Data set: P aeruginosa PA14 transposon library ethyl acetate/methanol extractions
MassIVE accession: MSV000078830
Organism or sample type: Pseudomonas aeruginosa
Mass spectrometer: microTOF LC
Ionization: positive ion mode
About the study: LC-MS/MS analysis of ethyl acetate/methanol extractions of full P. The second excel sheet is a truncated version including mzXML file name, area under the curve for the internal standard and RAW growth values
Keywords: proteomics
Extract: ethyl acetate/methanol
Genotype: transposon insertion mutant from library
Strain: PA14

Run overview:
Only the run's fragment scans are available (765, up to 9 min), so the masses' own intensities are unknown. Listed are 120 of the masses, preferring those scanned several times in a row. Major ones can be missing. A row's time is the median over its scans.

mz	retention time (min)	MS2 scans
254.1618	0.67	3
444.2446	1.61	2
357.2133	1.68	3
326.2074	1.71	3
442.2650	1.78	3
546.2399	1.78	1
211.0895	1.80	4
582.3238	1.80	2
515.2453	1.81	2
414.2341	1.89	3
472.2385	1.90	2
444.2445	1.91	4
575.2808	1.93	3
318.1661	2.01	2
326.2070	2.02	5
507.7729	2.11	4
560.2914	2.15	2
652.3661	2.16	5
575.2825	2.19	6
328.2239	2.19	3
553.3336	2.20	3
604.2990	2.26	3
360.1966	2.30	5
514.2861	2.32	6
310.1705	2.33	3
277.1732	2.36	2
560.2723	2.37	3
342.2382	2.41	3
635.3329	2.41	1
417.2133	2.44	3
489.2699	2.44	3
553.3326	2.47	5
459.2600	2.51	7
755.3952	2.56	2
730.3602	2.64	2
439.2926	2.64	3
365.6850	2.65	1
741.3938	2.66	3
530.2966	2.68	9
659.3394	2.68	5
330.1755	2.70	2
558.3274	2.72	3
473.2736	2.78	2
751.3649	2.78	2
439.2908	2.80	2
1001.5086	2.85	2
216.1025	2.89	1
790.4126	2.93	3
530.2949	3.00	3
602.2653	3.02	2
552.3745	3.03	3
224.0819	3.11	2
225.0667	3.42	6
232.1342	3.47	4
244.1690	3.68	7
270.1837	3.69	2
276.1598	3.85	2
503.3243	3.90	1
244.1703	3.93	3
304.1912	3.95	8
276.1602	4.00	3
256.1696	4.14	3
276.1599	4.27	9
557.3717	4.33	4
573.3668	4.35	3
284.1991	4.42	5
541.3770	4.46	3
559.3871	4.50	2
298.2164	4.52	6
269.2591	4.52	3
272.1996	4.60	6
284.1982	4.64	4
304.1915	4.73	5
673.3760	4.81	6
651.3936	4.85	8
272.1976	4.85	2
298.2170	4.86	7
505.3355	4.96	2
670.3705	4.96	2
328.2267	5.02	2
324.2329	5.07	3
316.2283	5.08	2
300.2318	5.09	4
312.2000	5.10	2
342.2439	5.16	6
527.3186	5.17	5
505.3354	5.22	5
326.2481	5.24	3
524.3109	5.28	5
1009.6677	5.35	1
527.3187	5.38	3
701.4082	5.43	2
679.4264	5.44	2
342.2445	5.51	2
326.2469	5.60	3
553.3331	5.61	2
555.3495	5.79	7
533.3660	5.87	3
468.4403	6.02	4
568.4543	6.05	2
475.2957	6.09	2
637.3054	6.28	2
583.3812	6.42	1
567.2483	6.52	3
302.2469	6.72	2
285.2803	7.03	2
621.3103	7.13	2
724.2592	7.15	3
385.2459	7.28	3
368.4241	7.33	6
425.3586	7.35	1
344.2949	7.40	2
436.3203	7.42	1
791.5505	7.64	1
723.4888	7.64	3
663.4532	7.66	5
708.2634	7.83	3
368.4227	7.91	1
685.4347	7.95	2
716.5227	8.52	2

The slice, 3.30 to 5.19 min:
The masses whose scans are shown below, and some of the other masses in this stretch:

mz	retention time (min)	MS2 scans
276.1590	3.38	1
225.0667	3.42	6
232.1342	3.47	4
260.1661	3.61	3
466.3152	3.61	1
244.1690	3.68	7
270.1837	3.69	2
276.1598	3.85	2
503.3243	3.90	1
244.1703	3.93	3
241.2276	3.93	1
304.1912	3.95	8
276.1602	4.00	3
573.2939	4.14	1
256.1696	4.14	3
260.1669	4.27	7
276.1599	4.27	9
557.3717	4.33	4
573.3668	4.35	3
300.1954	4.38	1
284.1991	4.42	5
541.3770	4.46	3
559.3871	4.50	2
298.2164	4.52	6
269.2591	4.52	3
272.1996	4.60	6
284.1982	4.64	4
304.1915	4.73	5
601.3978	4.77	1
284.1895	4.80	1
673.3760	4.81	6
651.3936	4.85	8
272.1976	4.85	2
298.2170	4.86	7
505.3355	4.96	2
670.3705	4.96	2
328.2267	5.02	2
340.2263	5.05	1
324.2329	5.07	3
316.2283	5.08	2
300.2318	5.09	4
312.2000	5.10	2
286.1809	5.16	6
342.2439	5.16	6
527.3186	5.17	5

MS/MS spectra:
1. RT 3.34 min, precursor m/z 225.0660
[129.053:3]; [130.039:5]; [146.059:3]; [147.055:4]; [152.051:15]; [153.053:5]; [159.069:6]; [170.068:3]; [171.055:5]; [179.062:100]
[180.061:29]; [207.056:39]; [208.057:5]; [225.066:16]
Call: Best structure, with high confidence: phenazine-1-carboxylic acid, O=C(O)c1cccc2nc3ccccc3nc12 (C13H8N2O2, [M+H]+). Class: Diazanaphthalenes.
Possible structures for C13H8N2O2 [M+H]+ (probability):
- phenazine-1-carboxylic acid, O=C(O)c1cccc2nc3ccccc3nc12 0.92
- something else 0.08
Annotated peaks:
- 152.051: C11H6N+ (C2H3NO2 lost)
- 171.055: C10H7N2O+ (C3H2O lost)
- 179.062: C12H7N2+ (CH2O2 lost)
- 207.056: C13H7N2O+ (H2O lost)
- 225.066: C13H9N2O2+ precursor

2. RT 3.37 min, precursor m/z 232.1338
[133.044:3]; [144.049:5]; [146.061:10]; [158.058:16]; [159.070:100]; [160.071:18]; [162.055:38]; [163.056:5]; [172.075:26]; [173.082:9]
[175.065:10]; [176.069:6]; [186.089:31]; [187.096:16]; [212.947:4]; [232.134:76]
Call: The ion is C14H18NO2+. Some main peaks are unassigned, so the spectrum may be mixed.

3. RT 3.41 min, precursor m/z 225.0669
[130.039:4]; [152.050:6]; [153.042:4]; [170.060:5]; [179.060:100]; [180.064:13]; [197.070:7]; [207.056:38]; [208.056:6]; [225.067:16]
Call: Best structure, with high confidence: phenazine-1-carboxylic acid, O=C(O)c1cccc2nc3ccccc3nc12 (C13H8N2O2, [M+H]+). Class: Diazanaphthalenes.
Possible structures for C13H8N2O2 [M+H]+ (probability):
- phenazine-1-carboxylic acid, O=C(O)c1cccc2nc3ccccc3nc12 0.95
- something else 0.05
Annotated peaks:
- 152.050: C11H6N+ (C2H3NO2 lost)
- 170.060: C11H8NO+ (C2HNO lost)
- 179.060: C12H7N2+ (CH2O2 lost)
- 197.070: C12H9N2O+ (CO lost)
- 207.056: C13H7N2O+ (H2O lost)
- 225.067: C13H9N2O2+ precursor

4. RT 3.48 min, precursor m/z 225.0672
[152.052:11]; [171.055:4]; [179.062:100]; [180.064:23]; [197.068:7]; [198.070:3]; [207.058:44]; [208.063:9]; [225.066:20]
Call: Best structure, with high confidence: phenazine-1-carboxylic acid, O=C(O)c1cccc2nc3ccccc3nc12 (C13H8N2O2, [M+H]+). Class: Diazanaphthalenes.
Possible structures for C13H8N2O2 [M+H]+ (probability):
- phenazine-1-carboxylic acid, O=C(O)c1cccc2nc3ccccc3nc12 0.95
- something else 0.05
Annotated peaks:
- 179.062: C12H7N2+ (CH2O2 lost)
- 225.066: C13H9N2O2+ precursor

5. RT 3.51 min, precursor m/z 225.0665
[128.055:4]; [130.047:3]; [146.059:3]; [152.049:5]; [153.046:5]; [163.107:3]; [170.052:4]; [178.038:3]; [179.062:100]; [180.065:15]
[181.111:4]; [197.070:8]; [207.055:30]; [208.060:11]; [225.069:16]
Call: Best structure, with high confidence: phenazine-1-carboxylic acid, O=C(O)c1cccc2nc3ccccc3nc12 (C13H8N2O2, [M+H]+). Class: Diazanaphthalenes.
Possible structures for C13H8N2O2 [M+H]+ (probability):
- phenazine-1-carboxylic acid, O=C(O)c1cccc2nc3ccccc3nc12 0.94
- something else 0.06
Annotated peaks:
- 152.049: C11H6N+ (C2H3NO2 lost)
- 179.062: C12H7N2+ (CH2O2 lost)
- 197.070: C12H9N2O+ (CO lost)
- 207.055: C13H7N2O+ (H2O lost)

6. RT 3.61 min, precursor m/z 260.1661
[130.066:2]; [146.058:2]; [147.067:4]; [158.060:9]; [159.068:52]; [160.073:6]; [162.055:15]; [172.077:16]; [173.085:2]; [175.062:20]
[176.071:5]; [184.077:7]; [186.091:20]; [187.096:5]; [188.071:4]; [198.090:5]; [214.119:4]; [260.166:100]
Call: Likely calcium adduct ion: CaC15H26N+.

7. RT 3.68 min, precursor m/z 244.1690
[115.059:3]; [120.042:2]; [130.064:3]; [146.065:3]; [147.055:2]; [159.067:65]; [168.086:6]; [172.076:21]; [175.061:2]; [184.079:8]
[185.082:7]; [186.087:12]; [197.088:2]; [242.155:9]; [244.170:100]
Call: Best structure, with high confidence: HHQ, CCCCCCCc1cc(=O)c2ccccc2[nH]1 (C16H21NO, [M+H]+). Class: Quinolines and derivatives.
Possible structures for C16H21NO [M+H]+ (probability):
- HHQ, CCCCCCCc1cc(=O)c2ccccc2[nH]1 0.94
- something else 0.06
Annotated peaks:
- 130.064: C9H8N+
- 172.076: C11H10NO+ from *CCc1cc(=O)c2ccccc2[nH]1
- 244.170: C16H22NO+ precursor

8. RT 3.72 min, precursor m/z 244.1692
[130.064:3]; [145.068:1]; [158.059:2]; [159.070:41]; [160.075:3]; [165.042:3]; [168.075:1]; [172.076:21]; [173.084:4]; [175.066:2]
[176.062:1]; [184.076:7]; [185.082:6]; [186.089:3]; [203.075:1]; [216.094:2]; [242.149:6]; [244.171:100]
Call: Best structure, with high confidence: HHQ, CCCCCCCc1cc(=O)c2ccccc2[nH]1 (C16H21NO, [M+H]+). Class: Quinolines and derivatives.
Possible structures for C16H21NO [M+H]+ (probability):
- HHQ, CCCCCCCc1cc(=O)c2ccccc2[nH]1 0.94
- something else 0.06
Annotated peaks:
- 130.064: C9H8N+
- 158.059: C10H8NO+ from *Cc1cc(=O)c2ccccc2[nH]1
- 172.076: C11H10NO+ from *CCc1cc(=O)c2ccccc2[nH]1
- 186.089: C12H12NO+ from *CCCc1cc(=O)c2ccccc2[nH]1
- 244.171: C16H22NO+ precursor

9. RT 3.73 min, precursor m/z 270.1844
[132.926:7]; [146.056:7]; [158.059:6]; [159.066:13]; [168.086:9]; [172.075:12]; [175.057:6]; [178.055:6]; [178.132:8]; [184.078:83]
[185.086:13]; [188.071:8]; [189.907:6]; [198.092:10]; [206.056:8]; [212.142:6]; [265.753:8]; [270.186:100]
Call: The ion is C18H24NO+.
Annotated peaks:
- 158.059: C10H8NO+
- 172.075: C11H10NO+ (C7H14 lost)
- 184.078: C12H10NO+ (C6H14 lost)
- 198.092: C13H12NO+ (C5H12 lost)
- 212.142: C15H18N+ (C3H6O lost)
- 270.186: C18H24NO+ precursor

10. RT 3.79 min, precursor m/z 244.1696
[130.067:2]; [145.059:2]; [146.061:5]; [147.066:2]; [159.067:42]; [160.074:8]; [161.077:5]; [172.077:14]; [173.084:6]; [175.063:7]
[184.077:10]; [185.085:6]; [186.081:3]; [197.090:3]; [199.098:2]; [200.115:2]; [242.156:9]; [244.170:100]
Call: Best structure, with high confidence: HHQ, CCCCCCCc1cc(=O)c2ccccc2[nH]1 (C16H21NO, [M+H]+). Class: Quinolines and derivatives.
Possible structures for C16H21NO [M+H]+ (probability):
- HHQ, CCCCCCCc1cc(=O)c2ccccc2[nH]1 0.93
- something else 0.07
Annotated peaks:
- 130.067: C9H8N+
- 146.061: C9H8NO+ from *c1cc(=O)c2ccccc2[nH]1
- 172.077: C11H10NO+ from *CCc1cc(=O)c2ccccc2[nH]1
- 244.170: C16H22NO+ precursor

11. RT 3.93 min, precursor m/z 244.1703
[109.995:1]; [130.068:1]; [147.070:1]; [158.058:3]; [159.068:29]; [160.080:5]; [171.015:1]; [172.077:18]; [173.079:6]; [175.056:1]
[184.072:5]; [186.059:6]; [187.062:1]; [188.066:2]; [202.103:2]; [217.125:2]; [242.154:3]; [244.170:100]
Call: Best structure, with high confidence: HHQ, CCCCCCCc1cc(=O)c2ccccc2[nH]1 (C16H21NO, [M+H]+). Class: Quinolines and derivatives.
Possible structures for C16H21NO [M+H]+ (probability):
- HHQ, CCCCCCCc1cc(=O)c2ccccc2[nH]1 0.92
- something else 0.08
Annotated peaks:
- 158.058: C10H8NO+ from *Cc1cc(=O)c2ccccc2[nH]1
- 172.077: C11H10NO+ from *CCc1cc(=O)c2ccccc2[nH]1
- 244.170: C16H22NO+ precursor

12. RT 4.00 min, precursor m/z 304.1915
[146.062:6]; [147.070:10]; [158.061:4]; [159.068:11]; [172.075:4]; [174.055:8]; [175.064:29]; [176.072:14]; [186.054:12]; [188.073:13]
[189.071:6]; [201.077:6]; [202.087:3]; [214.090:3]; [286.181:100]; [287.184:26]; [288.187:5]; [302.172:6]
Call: The ion is C18H26NO3+. Class: Quinolines and derivatives.
Annotated peaks:
- 158.061: C10H8NO+
- 174.055: C10H8NO2+
- 176.072: C10H10NO2+
- 188.073: C11H10NO2+
- 286.181: C18H24NO2+ (H2O lost)

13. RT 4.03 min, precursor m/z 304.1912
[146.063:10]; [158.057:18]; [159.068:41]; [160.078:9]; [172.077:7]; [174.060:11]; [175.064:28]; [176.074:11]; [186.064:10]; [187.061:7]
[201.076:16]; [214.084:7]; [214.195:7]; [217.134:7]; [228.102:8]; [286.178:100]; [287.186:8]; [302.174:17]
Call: The ion is C18H26NO3+.
Annotated peaks:
- 172.077: C11H10NO+
- 286.178: C18H24NO2+ (H2O lost)

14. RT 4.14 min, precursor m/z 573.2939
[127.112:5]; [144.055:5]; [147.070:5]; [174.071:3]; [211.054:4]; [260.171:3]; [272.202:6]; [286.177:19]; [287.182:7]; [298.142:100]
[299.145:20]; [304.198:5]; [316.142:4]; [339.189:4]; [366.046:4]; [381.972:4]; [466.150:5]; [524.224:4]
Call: Likely formula C16H21NO3 ([2M+Na]+, ion C32H42N2NaO6+). Class: Quinolines and derivatives. This ion alone may not settle the call.
Annotated peaks:
- 127.112: C8H15O+
- 272.202: C18H26NO+

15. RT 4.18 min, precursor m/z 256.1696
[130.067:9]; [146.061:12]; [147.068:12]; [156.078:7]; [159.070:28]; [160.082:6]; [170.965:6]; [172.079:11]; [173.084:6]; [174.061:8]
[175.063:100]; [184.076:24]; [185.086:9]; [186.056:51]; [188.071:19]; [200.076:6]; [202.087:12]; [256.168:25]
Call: The ion is C17H22NO+. Possibly formed in the source. Some main peaks are unassigned, so the spectrum may be mixed.

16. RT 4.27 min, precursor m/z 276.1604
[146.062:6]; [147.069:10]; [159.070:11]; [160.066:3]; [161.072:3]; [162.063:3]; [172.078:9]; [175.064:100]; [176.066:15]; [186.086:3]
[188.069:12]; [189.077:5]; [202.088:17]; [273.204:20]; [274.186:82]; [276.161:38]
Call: Likely formula C16H21NO3 ([M+H]+, ion C16H22NO3+). Class: Quinolines and derivatives.
Possible structures (probability):
- 2-heptyl-1,3-dihydroxyquinolin-4-one, CCCCCCCc1c(O)c(=O)c2ccccc2n1O as [M+H]+ 0.14
- 1-hydroxy-2-(7-hydroxyheptyl)quinolin-1-ium-4-ol, OCCCCCCCc1cc(O)c2ccccc2[n+]1O as [M+H]+ 0.11
- 3-hydroxy-2-(7-hydroxyheptyl)-1H-quinolin-4-one, OCCCCCCCc1nc2ccccc2c(O)c1O as [M+H]+ (in silico) 0.11
- something else 0.64
Annotated peaks:
- 146.062: C9H8NO+
- 188.069: C11H10NO2+ (C5H12O lost)
- 202.088: C12H12NO2+ (C4H10O lost)
- 276.161: C16H22NO3+ precursor

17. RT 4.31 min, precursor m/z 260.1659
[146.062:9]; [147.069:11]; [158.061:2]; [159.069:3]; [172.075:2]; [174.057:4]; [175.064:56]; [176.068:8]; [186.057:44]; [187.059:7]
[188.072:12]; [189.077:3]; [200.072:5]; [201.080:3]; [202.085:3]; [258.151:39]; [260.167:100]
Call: Likely formula C16H21NO2 ([M+H]+, ion C16H22NO2+).

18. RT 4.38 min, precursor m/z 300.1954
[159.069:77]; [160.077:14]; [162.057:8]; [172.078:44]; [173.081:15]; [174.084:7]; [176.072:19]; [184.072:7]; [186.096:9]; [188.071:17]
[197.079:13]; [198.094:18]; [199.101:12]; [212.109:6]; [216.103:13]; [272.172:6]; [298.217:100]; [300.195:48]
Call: Likely formula C19H25NO2 ([M+H]+, ion C19H26NO2+).

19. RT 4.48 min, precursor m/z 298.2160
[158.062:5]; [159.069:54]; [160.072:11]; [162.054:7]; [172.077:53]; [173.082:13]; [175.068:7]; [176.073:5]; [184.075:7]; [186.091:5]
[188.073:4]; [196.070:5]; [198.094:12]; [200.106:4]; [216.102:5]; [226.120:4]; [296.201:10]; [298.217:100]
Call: [M+H]+ of C20H27NO; a weak lead is CCCCCCCCC=CCc1cc(=O)c2ccccc2[nH]1 or something close to it. Class: Quinolines and derivatives.
Possible structures for C20H27NO [M+H]+ (probability):
- CCCCCCCCC=CCc1cc(=O)c2ccccc2[nH]1 0.50
- 2-[(E)-dec-1-enyl]-1-methylquinolin-4-one, CCCCCCCCC=Cc1cc(=O)c2ccccc2n1C 0.06
- 2-octyl-1-prop-1-enylquinolin-4-one, CC=Cn1c(CCCCCCCC)cc(=O)c2ccccc21 0.04
- something else 0.40
Annotated peaks:
- 172.077: C11H10NO+
- 184.075: C12H10NO+
- 186.091: C12H12NO+
- 200.106: C13H14NO+ (C7H14 lost)
- 298.217: C20H28NO+ precursor

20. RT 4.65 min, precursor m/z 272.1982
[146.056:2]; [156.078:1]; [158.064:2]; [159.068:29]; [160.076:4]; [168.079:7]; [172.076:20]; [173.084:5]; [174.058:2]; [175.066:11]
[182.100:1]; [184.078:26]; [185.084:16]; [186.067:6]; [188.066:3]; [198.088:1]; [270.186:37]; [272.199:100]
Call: Tentatively 2-Nonylquinolin-4(1h)-One, CCCCCCCCCc1cc(=O)c2ccccc2[nH]1 (C18H25NO, [M+H]+).

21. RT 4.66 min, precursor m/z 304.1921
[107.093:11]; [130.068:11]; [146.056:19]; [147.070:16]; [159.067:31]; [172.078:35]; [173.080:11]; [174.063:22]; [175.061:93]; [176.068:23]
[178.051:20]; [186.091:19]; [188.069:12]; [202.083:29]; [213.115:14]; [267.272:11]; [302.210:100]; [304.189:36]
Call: The ion is C18H26NO3+.

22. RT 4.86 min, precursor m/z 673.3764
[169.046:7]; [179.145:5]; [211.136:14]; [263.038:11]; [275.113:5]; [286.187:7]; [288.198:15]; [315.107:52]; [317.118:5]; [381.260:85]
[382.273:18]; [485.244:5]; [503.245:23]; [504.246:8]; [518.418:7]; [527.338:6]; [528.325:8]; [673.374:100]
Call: Tentative composition C32H58NaO13+. Class: Fatty Acyls.
Possible structures for C32H58O13 [M+Na]+ (probability):
- Rha-Rha-C10-C10, CCCCCCCC(CC(=O)O)OC(=O)CC(CCCCCCC)OC1OC(C)C(O)C(O)C1OC1OC(C)C(O)C(O)C1O 0.38
- CCCCCC(C)C(CC(=O)O)OC(=O)CC(OC1OC(C)C(O)C(O)C1OC1OC(C)C(O)C(O)C1O)C(C)CCCCC 0.05
- CCCCCCCC(CC(=O)O)OC(=O)CC(CCCCCCC)OC1OC(C)C(O)C(OC2OC(C)C(O)C(O)C2O)C1O 0.04
- something else 0.53
Annotated peaks:
- 169.046: C6H10NaO4+
- 673.374: C32H58NaO13+ precursor

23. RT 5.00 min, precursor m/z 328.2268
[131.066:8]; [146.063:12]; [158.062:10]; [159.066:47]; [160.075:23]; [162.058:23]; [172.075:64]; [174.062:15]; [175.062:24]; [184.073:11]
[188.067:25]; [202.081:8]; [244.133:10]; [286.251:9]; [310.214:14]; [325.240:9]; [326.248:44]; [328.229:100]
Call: The ion is C21H30NO2+.

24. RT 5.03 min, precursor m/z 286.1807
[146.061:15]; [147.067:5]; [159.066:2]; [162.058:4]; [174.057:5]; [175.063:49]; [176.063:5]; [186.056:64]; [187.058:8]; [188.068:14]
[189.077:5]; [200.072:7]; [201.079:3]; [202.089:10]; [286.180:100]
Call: Likely calcium adduct ion: CaC15H29NNa+.

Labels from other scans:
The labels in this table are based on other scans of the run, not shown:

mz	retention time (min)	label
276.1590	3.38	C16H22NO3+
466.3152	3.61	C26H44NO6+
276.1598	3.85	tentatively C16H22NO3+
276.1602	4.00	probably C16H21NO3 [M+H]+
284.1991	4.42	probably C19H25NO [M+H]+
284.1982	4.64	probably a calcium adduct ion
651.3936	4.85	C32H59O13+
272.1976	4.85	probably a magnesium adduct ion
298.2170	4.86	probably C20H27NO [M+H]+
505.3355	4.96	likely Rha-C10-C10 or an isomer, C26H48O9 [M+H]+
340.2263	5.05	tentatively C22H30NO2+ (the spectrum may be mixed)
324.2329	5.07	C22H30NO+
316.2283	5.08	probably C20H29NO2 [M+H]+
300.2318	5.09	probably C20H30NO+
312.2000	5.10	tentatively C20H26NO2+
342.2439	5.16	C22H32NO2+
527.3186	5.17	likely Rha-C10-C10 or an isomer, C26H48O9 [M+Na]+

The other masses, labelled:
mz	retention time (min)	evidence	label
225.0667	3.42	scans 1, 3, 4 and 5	phenazine-1-carboxylic acid, C13H8N2O2 [M+H]+
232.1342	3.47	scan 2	probably C14H18NO2+ (the spectrum may be mixed)
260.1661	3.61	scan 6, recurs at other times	probably a calcium adduct ion (perhaps background, or a peak's tail)
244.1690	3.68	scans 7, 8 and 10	HHQ, C16H21NO [M+H]+
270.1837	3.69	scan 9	C18H24NO+
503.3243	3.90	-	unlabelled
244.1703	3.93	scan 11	HHQ, C16H21NO [M+H]+
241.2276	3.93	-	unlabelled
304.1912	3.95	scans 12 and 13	C18H26NO3+
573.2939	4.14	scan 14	probably C16H21NO3 [2M+Na]+
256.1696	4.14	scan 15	probably C17H22NO+ (the spectrum may be mixed)
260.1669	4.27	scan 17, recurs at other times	probably C16H21NO2 [M+H]+ (perhaps background, or a peak's tail)
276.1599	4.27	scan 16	probably C16H21NO3 [M+H]+
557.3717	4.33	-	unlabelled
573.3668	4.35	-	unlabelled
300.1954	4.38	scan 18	probably C19H25NO2 [M+H]+
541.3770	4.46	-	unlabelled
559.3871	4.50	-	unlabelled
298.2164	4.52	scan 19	tentatively CCCCCCCCC=CCc1cc(=O)c2ccccc2[nH]1 or an isomer, C20H27NO [M+H]+
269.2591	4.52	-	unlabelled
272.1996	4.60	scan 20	tentatively 2-Nonylquinolin-4(1h)-One, C18H25NO [M+H]+
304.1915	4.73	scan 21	probably C18H26NO3+
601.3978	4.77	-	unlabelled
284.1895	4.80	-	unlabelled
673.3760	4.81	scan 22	tentatively C32H58NaO13+
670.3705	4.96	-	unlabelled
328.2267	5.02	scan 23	probably C21H30NO2+
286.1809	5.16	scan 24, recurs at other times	probably a calcium adduct ion (perhaps background, or a peak's tail)